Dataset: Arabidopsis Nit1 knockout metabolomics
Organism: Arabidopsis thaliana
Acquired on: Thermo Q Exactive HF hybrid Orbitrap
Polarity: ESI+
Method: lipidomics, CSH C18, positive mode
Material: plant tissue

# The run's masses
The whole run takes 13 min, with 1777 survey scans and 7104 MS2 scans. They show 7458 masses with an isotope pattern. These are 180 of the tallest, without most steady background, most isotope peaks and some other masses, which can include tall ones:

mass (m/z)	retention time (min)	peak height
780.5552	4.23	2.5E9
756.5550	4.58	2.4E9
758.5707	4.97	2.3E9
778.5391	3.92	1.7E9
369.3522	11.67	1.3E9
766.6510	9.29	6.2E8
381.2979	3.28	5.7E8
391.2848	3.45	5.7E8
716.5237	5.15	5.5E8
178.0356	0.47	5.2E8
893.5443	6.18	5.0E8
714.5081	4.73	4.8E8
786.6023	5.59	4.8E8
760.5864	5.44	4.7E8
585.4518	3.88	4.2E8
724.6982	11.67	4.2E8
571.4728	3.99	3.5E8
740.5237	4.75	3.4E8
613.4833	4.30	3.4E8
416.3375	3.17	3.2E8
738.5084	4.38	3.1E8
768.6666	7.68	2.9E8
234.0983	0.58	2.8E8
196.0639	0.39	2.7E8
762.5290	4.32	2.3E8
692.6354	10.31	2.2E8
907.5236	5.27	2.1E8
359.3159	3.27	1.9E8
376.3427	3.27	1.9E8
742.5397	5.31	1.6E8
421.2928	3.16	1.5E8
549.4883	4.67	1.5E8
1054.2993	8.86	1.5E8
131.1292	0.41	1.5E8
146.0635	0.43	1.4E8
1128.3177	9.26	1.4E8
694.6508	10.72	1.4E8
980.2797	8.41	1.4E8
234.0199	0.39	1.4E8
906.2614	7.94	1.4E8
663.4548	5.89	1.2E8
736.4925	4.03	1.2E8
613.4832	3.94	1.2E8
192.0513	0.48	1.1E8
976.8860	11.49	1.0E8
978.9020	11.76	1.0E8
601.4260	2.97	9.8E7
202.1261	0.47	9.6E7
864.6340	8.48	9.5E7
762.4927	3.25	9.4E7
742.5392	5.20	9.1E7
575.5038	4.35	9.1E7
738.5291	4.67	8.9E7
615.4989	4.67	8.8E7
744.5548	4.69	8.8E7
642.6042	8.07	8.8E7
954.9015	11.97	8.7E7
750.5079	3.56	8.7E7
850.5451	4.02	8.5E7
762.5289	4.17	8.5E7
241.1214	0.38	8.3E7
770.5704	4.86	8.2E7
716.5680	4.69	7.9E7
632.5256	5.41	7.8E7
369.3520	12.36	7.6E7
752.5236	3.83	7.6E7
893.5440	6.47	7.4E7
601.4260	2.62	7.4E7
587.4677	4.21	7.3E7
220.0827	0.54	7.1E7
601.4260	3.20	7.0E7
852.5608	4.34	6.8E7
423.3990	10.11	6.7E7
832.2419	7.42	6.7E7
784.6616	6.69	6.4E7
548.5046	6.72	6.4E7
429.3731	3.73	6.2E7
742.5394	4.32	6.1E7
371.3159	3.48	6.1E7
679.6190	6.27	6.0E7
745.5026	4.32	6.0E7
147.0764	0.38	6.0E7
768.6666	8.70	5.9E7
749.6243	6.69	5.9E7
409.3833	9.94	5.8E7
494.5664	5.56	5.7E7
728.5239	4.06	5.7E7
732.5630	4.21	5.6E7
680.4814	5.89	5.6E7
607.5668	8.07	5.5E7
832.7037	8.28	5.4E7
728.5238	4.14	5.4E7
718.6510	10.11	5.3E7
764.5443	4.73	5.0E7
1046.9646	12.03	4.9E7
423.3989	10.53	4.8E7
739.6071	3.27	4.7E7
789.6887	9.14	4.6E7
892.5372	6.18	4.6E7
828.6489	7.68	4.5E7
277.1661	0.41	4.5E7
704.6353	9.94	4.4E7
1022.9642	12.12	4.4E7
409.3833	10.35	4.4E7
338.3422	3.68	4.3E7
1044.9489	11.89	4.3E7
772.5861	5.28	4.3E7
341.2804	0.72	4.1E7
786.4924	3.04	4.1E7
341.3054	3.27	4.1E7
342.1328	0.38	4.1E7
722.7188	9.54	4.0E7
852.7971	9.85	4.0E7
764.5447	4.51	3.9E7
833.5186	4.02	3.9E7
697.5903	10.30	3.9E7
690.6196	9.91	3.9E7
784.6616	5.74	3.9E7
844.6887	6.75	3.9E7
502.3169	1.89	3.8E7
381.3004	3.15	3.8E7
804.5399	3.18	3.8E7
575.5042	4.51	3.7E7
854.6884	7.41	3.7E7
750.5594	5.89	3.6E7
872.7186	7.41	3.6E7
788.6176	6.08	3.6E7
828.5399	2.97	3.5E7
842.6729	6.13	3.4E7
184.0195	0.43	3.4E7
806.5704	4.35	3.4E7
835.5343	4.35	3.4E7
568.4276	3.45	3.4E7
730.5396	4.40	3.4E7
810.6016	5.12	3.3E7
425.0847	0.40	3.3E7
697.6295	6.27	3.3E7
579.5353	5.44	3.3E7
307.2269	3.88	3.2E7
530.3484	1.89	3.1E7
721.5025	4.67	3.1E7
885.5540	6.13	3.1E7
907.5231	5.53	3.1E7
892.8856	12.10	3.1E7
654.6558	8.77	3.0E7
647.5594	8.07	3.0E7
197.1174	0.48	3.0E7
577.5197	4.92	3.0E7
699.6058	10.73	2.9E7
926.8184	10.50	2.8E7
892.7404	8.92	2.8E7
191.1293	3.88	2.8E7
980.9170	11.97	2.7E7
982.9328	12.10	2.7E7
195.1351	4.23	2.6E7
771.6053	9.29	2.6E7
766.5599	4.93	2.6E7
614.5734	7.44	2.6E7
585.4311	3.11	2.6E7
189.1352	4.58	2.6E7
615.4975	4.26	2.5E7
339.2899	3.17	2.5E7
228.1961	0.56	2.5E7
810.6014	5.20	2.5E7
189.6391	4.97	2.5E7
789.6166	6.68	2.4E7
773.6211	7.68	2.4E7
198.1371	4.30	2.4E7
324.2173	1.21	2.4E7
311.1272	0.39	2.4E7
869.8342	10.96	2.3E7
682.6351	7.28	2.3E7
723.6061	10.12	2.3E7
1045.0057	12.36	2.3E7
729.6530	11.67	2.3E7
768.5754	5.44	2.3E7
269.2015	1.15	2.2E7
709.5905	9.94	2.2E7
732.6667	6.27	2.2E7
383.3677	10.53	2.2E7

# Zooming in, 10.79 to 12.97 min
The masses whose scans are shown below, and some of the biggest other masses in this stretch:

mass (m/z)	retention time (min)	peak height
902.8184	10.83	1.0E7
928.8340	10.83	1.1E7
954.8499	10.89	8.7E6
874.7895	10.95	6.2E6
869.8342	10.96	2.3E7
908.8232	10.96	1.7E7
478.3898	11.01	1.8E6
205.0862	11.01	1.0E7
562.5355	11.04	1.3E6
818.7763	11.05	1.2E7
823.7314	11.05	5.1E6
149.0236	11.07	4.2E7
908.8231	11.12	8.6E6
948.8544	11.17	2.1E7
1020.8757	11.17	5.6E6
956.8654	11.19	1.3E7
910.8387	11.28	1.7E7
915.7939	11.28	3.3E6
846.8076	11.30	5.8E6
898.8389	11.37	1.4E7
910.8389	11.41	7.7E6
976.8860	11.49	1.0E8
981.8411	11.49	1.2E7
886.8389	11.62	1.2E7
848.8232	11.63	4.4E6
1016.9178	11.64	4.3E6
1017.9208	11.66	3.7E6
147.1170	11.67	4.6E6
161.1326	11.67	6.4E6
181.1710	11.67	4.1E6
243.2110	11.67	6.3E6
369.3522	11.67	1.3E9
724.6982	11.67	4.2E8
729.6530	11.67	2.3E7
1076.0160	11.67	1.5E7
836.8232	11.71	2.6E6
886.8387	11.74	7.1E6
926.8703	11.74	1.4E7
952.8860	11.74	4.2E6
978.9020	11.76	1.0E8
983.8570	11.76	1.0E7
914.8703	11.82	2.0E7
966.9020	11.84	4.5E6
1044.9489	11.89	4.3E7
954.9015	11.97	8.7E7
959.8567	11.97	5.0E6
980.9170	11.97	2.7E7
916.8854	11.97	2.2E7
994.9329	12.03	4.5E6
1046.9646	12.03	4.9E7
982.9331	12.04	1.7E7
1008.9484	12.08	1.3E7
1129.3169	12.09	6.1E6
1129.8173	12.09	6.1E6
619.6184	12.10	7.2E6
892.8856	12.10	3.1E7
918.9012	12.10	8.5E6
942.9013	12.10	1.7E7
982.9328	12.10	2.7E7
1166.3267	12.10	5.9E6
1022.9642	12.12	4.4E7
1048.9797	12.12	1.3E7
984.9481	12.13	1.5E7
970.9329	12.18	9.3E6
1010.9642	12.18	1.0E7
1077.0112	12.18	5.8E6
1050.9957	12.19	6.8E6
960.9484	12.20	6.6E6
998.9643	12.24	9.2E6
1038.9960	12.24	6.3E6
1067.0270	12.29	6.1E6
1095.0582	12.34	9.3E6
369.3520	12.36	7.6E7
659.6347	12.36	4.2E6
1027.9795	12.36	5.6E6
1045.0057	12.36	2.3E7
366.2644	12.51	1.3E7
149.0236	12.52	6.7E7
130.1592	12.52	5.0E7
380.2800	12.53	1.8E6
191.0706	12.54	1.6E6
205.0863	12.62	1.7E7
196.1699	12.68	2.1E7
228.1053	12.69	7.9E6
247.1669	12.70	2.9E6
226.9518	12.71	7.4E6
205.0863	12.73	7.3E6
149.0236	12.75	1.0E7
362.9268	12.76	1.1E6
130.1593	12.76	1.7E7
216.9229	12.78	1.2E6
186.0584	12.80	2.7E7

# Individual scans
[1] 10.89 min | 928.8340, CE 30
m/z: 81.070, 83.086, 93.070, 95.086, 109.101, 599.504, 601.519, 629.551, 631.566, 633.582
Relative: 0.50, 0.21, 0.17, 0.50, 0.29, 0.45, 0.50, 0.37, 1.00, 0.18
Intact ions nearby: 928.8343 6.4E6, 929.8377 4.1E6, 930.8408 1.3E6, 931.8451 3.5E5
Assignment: Lipid: TG 56:4 (C59H106O6, [M+NH4]+).
Assigned peaks:
633.582 C41H77O4+
631.566 C41H75O4+
629.551 C41H73O4+
601.519 C39H69O4+
599.504 C39H67O4+
109.101 C8H13+
95.086 C7H11+
93.070 C7H9+
83.086 C6H11+
81.070 C6H9+

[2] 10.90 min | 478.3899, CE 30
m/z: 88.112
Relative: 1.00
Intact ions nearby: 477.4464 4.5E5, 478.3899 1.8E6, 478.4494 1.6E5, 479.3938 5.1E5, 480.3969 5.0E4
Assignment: Ion formula C29H52NO4+; adduct and structure open. Estimated probability 0.93. Likely class: Steroids and steroid derivatives.
Assigned peaks:
88.112 C5H14N+

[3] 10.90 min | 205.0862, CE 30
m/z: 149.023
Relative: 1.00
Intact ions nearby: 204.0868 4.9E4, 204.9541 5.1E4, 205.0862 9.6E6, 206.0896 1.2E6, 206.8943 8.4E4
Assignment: Ion formula C12H13O3+; adduct and structure open. Estimated probability 0.97.
Assigned peaks:
149.023 C8H5O3+ (loss of C4H8)

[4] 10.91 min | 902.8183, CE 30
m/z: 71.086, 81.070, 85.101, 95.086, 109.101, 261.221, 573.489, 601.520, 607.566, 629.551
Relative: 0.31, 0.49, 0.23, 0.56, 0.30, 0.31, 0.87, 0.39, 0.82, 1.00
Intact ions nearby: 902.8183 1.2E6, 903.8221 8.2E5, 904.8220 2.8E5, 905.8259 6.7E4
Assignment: Lipid: TG 54:3 (C57H104O6, [M+NH4]+). Sum composition; the individual chains are not resolved.
Assigned peaks:
629.551 C41H73O4+
607.566 C39H75O4+
601.520 C39H69O4+
573.489 C37H65O4+
261.221 C18H29O+
109.101 C8H13+
95.086 C7H11+
85.101 C6H13+
81.070 C6H9+
71.086 C5H11+

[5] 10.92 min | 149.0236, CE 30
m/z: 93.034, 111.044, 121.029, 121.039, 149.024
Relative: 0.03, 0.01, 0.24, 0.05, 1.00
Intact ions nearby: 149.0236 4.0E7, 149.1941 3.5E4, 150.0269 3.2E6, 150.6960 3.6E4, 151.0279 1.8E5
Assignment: Ion formula C8H5O3+; adduct and structure open. Estimated probability 1.00.
Assigned peaks:
149.024 precursor
121.029 C7H5O2+ (loss of CO)
93.034 C6H5O+ (loss of C2O2)

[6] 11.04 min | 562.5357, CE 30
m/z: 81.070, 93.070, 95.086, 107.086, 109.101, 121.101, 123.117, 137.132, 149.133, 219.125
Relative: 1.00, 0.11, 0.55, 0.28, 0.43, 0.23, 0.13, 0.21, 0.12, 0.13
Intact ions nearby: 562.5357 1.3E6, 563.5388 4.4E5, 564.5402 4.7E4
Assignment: Ion formula C40H68N+; adduct and structure open. Estimated probability 0.96.
Assigned peaks:
149.133 C11H17+
137.132 C10H17+
109.101 C8H13+
107.086 C8H11+
95.086 C7H11+
93.070 C7H9+
81.070 C6H9+

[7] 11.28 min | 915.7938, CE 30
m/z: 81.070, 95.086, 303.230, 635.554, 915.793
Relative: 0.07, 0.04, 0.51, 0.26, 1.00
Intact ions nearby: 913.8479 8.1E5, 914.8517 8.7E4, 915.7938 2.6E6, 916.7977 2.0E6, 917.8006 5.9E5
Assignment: Small ions: 95.086 C7H11+, 81.070 C6H9+.

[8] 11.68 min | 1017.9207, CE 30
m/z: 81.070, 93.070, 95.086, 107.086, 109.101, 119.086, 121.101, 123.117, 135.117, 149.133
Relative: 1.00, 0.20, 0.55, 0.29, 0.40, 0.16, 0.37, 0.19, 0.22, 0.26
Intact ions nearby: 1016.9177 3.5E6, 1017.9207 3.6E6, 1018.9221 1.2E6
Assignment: Small ions: 149.133 C11H17+, 119.086 C9H11+, 109.101 C8H13+, 107.086 C8H11+, 95.086 C7H11+, 93.070 C7H9+, 81.070 C6H9+.

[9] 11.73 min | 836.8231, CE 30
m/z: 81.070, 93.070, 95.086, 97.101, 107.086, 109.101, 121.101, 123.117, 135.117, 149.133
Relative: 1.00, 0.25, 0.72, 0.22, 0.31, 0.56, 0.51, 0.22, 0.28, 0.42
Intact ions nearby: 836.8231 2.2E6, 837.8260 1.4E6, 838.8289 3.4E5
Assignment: C57H106NO2+; most likely C57H102O2 as [M+NH4]+. No structure assigned. Estimated probability 0.93.
Assigned peaks:
149.133 C11H17+
109.101 C8H13+
107.086 C8H11+
97.101 C7H13+
95.086 C7H11+
93.070 C7H9+
81.070 C6H9+

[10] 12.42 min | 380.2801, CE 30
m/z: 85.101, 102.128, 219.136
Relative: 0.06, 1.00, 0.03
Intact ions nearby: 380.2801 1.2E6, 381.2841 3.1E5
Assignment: Ion formula C22H38NO4+; adduct and structure open. Estimated probability 0.93.
Assigned peaks:
102.128 C6H16N+
85.101 C6H13+

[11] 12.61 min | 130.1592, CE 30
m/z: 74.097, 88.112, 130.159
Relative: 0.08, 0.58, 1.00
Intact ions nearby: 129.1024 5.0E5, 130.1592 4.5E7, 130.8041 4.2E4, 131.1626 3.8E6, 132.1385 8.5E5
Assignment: Ion formula C8H20N+; adduct and structure open. Estimated probability 1.00. Likely class: Organonitrogen compounds.
Assigned peaks:
130.159 precursor
88.112 C5H14N+ (loss of C3H6)
74.097 C4H12N+ (loss of C4H8)

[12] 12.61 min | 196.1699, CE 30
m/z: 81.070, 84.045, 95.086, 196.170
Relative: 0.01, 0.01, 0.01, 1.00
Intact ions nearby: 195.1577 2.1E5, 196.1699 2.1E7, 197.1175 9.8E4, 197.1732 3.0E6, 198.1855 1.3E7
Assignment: Ion formula C12H22NO+; adduct and structure open. Estimated probability 1.00.
Assigned peaks:
196.170 precursor
95.086 C7H11+
84.045 C4H6NO+
81.070 C6H9+

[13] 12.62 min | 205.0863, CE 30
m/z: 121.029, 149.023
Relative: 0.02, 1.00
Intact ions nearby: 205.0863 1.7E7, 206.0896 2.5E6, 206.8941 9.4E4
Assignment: Ion formula C12H13O3+; adduct and structure open. Estimated probability 1.00.
Ranked candidates:
Monobutyl phthalate, CCCCOC(=O)c1ccccc1C(=O)O as [M+H-H2O]+: 0.11
4-acetyl-2-prop-2-enoxybenzaldehyde, C=CCOc1cc(C(C)=O)ccc1C=O as [M+H]+: 0.03
none of these: 0.86
Assigned peaks:
149.023 C8H5O3+ (loss of C4H8)

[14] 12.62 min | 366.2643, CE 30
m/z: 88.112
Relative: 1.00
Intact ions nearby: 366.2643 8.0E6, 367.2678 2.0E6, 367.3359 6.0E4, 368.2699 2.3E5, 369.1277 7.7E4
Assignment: Ion formula C21H36NO4+; adduct and structure open. Estimated probability 0.96.
Assigned peaks:
88.112 C5H14N+

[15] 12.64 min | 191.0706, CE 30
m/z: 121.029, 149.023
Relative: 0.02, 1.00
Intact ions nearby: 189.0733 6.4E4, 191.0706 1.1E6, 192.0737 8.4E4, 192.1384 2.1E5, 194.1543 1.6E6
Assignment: Ion formula C11H11O3+; adduct and structure open. Estimated probability 0.95.
Ranked candidates for C11H12O4 [M+H-H2O]+:
2-propoxycarbonylbenzoic acid, CCCOC(=O)c1ccccc1C(=O)O: 0.30
none of these: 0.70
Assigned peaks:
149.023 C8H5O3+ (loss of C3H6)

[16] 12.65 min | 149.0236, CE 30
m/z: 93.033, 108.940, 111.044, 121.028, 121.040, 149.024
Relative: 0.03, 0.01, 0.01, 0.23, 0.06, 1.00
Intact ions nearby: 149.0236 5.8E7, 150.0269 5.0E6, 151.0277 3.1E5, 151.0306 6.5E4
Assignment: Ion formula C8H5O3+; adduct and structure open. Estimated probability 1.00.
Assigned peaks:
149.024 precursor
121.028 C7H5O2+ (loss of CO)
93.033 C6H5O+ (loss of C2O2)

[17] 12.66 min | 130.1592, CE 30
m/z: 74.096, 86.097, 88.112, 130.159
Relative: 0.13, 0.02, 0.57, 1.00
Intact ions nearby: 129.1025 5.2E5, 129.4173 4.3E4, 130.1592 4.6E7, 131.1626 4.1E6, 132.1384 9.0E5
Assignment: Ion formula C8H20N+; adduct and structure open. Estimated probability 1.00. Likely class: Organonitrogen compounds.
Assigned peaks:
130.159 precursor
88.112 C5H14N+ (loss of C3H6)
74.096 C4H12N+ (loss of C4H8)

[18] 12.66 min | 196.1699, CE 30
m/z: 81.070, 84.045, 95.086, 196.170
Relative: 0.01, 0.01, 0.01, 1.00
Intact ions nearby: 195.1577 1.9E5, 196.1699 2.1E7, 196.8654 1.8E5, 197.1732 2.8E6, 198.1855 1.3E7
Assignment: Ion formula C12H22NO+; adduct and structure open. Estimated probability 1.00.
Assigned peaks:
196.170 precursor
95.086 C7H11+
84.045 C4H6NO+
81.070 C6H9+

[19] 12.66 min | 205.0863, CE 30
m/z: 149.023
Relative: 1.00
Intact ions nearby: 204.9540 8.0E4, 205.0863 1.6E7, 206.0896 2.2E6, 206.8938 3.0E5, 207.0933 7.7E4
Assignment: Ion formula C12H13O3+; adduct and structure open. Estimated probability 0.97.
Assigned peaks:
149.023 C8H5O3+ (loss of C4H8)

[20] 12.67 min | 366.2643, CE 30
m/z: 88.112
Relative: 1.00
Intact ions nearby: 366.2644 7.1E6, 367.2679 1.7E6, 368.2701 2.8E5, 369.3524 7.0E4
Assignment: Ion formula C21H36NO4+; adduct and structure open. Estimated probability 0.92.
Assigned peaks:
88.112 C5H14N+

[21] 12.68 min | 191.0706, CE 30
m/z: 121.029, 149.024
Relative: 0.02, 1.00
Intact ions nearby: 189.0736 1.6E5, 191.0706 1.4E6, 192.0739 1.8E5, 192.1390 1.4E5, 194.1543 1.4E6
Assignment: Ion formula C11H11O3+; adduct and structure open. Estimated probability 0.99.
Ranked candidates for C11H12O4 [M+H-H2O]+:
2-propoxycarbonylbenzoic acid, CCCOC(=O)c1ccccc1C(=O)O: 0.40
none of these: 0.60
Assigned peaks:
149.024 C8H5O3+ (loss of C3H6)

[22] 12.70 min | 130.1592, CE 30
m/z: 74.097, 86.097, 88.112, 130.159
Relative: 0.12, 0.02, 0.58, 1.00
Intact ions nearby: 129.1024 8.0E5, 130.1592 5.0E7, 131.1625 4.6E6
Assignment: Ion formula C8H20N+; adduct and structure open. Estimated probability 1.00. Likely class: Organonitrogen compounds.
Assigned peaks:
130.159 precursor
88.112 C5H14N+ (loss of C3H6)
74.097 C4H12N+ (loss of C4H8)

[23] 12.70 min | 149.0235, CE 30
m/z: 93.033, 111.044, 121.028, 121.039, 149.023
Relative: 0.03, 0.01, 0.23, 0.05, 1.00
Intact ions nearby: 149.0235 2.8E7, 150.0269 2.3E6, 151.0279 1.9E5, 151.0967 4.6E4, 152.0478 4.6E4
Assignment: Ion formula C8H5O3+; adduct and structure open. Estimated probability 1.00.
Assigned peaks:
149.023 precursor
121.028 C7H5O2+ (loss of CO)
93.033 C6H5O+ (loss of C2O2)

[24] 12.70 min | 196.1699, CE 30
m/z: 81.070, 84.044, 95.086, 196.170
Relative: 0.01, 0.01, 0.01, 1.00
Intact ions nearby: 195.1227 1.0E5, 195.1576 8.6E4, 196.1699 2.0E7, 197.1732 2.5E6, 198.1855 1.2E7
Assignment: Ion formula C12H22NO+; adduct and structure open. Estimated probability 1.00.
Assigned peaks:
196.170 precursor
95.086 C7H11+
84.044 C4H6NO+
81.070 C6H9+

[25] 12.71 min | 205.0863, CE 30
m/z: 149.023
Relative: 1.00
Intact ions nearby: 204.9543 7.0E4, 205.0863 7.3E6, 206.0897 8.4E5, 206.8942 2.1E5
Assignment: Ion formula C12H13O3+; adduct and structure open. Possibly formed in the source. Estimated probability 1.00.
Assigned peaks:
149.023 C8H5O3+ (loss of C4H8)

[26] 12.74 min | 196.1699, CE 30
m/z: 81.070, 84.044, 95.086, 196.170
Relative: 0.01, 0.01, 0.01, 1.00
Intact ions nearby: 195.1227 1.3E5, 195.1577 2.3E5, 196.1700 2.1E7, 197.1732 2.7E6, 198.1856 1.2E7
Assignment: Ion formula C12H22NO+; adduct and structure open. Estimated probability 1.00.
Assigned peaks:
196.170 precursor
95.086 C7H11+
84.044 C4H6NO+
81.070 C6H9+

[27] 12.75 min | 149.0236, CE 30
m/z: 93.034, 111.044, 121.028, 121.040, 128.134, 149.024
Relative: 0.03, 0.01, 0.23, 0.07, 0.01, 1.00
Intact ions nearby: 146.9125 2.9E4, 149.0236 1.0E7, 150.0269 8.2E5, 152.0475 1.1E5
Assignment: Ion formula C8H5O3+; adduct and structure open. Estimated probability 1.00.
Assigned peaks:
149.024 precursor
121.028 C7H5O2+ (loss of CO)
93.034 C6H5O+ (loss of C2O2)

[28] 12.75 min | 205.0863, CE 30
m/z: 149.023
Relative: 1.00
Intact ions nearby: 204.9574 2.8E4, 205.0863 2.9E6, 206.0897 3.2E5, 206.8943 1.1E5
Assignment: Ion formula C12H13O3+; adduct and structure open. Possibly formed in the source. Estimated probability 1.00.
Assigned peaks:
149.023 C8H5O3+ (loss of C4H8)

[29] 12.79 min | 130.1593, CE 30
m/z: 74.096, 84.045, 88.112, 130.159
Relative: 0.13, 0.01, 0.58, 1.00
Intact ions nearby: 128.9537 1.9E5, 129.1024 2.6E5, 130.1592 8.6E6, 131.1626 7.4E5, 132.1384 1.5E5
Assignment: Ion formula C8H20N+; adduct and structure open. Estimated probability 1.00. Likely class: Organonitrogen compounds.
Assigned peaks:
130.159 precursor
88.112 C5H14N+ (loss of C3H6)
74.096 C4H12N+ (loss of C4H8)

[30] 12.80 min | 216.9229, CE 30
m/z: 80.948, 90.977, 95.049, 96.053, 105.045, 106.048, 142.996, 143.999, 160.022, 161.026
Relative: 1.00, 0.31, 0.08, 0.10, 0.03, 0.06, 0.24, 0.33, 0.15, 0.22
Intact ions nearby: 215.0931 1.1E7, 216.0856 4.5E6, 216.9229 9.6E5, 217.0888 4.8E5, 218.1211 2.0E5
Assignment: Reads as salt cluster ion (C2O2ClF3Na3+). Estimated probability 0.97.

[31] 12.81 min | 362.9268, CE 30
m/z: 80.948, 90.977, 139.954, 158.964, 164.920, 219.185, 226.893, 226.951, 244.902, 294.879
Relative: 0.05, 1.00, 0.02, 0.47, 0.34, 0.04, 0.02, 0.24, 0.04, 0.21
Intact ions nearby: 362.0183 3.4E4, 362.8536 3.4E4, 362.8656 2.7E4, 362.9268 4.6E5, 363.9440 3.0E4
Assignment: Likely salt cluster ion. Estimated probability 0.80.

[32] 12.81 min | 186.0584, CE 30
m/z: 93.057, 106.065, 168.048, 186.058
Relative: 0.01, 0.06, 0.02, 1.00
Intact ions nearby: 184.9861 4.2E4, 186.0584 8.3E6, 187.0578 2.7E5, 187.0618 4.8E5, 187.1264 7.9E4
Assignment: Ion formula probably C8H12NO2S+. The call may need more than this one scan. Estimated probability 0.82.
Assigned peaks:
186.058 precursor
168.048 C8H10NOS+ (loss of H2O)
106.065 C7H8N+ (loss of CH4O2S)
93.057 C6H7N+•

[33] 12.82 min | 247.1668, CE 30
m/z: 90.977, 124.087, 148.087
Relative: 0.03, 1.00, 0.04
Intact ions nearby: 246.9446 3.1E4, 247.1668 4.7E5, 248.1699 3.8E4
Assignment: Ion formula probably C12H19N6+. Estimated probability 0.74.
Assigned peaks:
124.087 C6H10N3+

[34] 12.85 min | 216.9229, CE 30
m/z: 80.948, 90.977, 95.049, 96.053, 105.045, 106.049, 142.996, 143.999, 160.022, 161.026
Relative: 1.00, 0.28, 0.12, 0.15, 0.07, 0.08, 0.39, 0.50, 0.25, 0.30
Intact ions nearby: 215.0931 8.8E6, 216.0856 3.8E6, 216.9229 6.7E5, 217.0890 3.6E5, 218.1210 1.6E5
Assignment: Reads as salt cluster ion (C2O2ClF3Na3+). Estimated probability 0.97.

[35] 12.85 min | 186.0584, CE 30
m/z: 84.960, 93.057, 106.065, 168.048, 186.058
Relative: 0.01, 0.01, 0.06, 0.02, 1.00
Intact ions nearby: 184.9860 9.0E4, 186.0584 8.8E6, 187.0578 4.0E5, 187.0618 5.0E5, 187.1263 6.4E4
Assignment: Ion formula probably C8H12NO2S+. The call may need more than this one scan. Estimated probability 0.83.
Assigned peaks:
186.058 precursor
168.048 C8H10NOS+ (loss of H2O)
106.065 C7H8N+ (loss of CH4O2S)
93.057 C6H7N+•

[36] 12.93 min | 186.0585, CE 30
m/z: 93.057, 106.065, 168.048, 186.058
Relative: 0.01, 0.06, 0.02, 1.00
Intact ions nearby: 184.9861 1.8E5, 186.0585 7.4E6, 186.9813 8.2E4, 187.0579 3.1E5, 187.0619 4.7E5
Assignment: Ion formula probably C8H12NO2S+. The call may need more than this one scan. Estimated probability 0.82.
Assigned peaks:
186.058 precursor
168.048 C8H10NOS+ (loss of H2O)
106.065 C7H8N+ (loss of CH4O2S)
93.057 C6H7N+•

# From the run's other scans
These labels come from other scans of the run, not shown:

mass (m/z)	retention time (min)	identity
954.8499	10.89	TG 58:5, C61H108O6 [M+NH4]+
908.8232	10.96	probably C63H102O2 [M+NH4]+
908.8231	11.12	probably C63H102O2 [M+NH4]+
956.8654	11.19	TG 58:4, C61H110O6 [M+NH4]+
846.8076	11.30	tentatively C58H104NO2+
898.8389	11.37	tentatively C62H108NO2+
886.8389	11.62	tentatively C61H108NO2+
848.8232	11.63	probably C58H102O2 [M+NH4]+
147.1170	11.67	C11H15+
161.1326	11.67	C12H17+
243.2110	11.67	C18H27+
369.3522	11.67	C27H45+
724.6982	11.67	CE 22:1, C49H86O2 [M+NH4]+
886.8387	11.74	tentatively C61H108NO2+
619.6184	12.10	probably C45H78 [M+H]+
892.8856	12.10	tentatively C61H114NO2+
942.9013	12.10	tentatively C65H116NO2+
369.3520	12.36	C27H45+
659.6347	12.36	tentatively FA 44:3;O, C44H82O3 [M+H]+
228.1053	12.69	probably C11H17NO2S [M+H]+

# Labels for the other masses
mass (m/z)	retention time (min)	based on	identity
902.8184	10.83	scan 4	TG 54:3, C57H104O6 [M+NH4]+
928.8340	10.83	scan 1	TG 56:4, C59H106O6 [M+NH4]+
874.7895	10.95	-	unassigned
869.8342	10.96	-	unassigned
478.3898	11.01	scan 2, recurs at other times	C29H52NO4+ (perhaps background, or a peak's tail)
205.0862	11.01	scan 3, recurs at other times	C12H13O3+ (perhaps background, or a peak's tail)
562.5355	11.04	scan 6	C40H68N+
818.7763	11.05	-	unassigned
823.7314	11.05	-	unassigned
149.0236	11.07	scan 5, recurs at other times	C8H5O3+ (perhaps background, or a peak's tail)
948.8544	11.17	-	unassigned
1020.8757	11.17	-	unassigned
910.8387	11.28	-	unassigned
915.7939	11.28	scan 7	unassigned
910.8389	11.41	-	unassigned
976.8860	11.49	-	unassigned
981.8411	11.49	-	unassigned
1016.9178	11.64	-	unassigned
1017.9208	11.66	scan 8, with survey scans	probably an isotope peak of 1016.9178
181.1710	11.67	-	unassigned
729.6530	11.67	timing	probably [M+Na]+ of the molecule that gives 724.6982 (CE 22:1)
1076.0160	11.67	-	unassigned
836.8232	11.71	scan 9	probably C57H102O2 [M+NH4]+
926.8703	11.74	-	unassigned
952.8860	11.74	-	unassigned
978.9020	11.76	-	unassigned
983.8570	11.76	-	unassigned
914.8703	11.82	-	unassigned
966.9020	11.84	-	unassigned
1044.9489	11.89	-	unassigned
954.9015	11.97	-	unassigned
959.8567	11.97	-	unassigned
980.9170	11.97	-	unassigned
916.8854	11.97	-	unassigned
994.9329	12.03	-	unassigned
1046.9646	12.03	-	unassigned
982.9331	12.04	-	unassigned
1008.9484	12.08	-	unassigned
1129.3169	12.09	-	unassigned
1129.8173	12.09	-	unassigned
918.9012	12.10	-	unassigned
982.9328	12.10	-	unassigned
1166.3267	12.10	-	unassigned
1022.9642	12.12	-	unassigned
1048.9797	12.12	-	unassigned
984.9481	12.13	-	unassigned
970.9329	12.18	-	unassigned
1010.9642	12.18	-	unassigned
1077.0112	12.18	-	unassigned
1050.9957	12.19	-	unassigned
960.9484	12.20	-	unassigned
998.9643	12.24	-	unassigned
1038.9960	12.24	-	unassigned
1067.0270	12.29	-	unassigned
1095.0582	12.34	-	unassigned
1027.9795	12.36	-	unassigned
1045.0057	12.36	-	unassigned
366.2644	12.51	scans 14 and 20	C21H36NO4+
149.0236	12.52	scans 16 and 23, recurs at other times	C8H5O3+ (perhaps background, or a peak's tail)
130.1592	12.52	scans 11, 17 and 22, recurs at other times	C8H20N+ (perhaps background, or a peak's tail)
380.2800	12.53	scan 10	C22H38NO4+
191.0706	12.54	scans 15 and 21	C11H11O3+
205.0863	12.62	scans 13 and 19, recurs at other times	C12H13O3+ (perhaps background, or a peak's tail)
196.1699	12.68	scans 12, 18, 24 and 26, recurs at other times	C12H22NO+ (perhaps background, or a peak's tail)
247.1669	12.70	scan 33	tentatively C12H19N6+
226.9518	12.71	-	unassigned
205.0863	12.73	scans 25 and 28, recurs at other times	C12H13O3+ (perhaps background, or a peak's tail)
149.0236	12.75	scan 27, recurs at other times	C8H5O3+ (perhaps background, or a peak's tail)
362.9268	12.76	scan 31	probably a salt cluster ion
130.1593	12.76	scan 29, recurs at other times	C8H20N+ (perhaps background, or a peak's tail)
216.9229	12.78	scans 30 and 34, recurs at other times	probably a salt cluster ion (perhaps background, or a peak's tail)
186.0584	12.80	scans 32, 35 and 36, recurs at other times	tentatively C8H12NO2S+ (perhaps background, or a peak's tail)

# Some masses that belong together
- At 11.67 min, 2 masses probably come from one molecule, CE 22:1 (C49H86O2): 724.6982 [M+NH4]+ and 729.6530 [M+Na]+.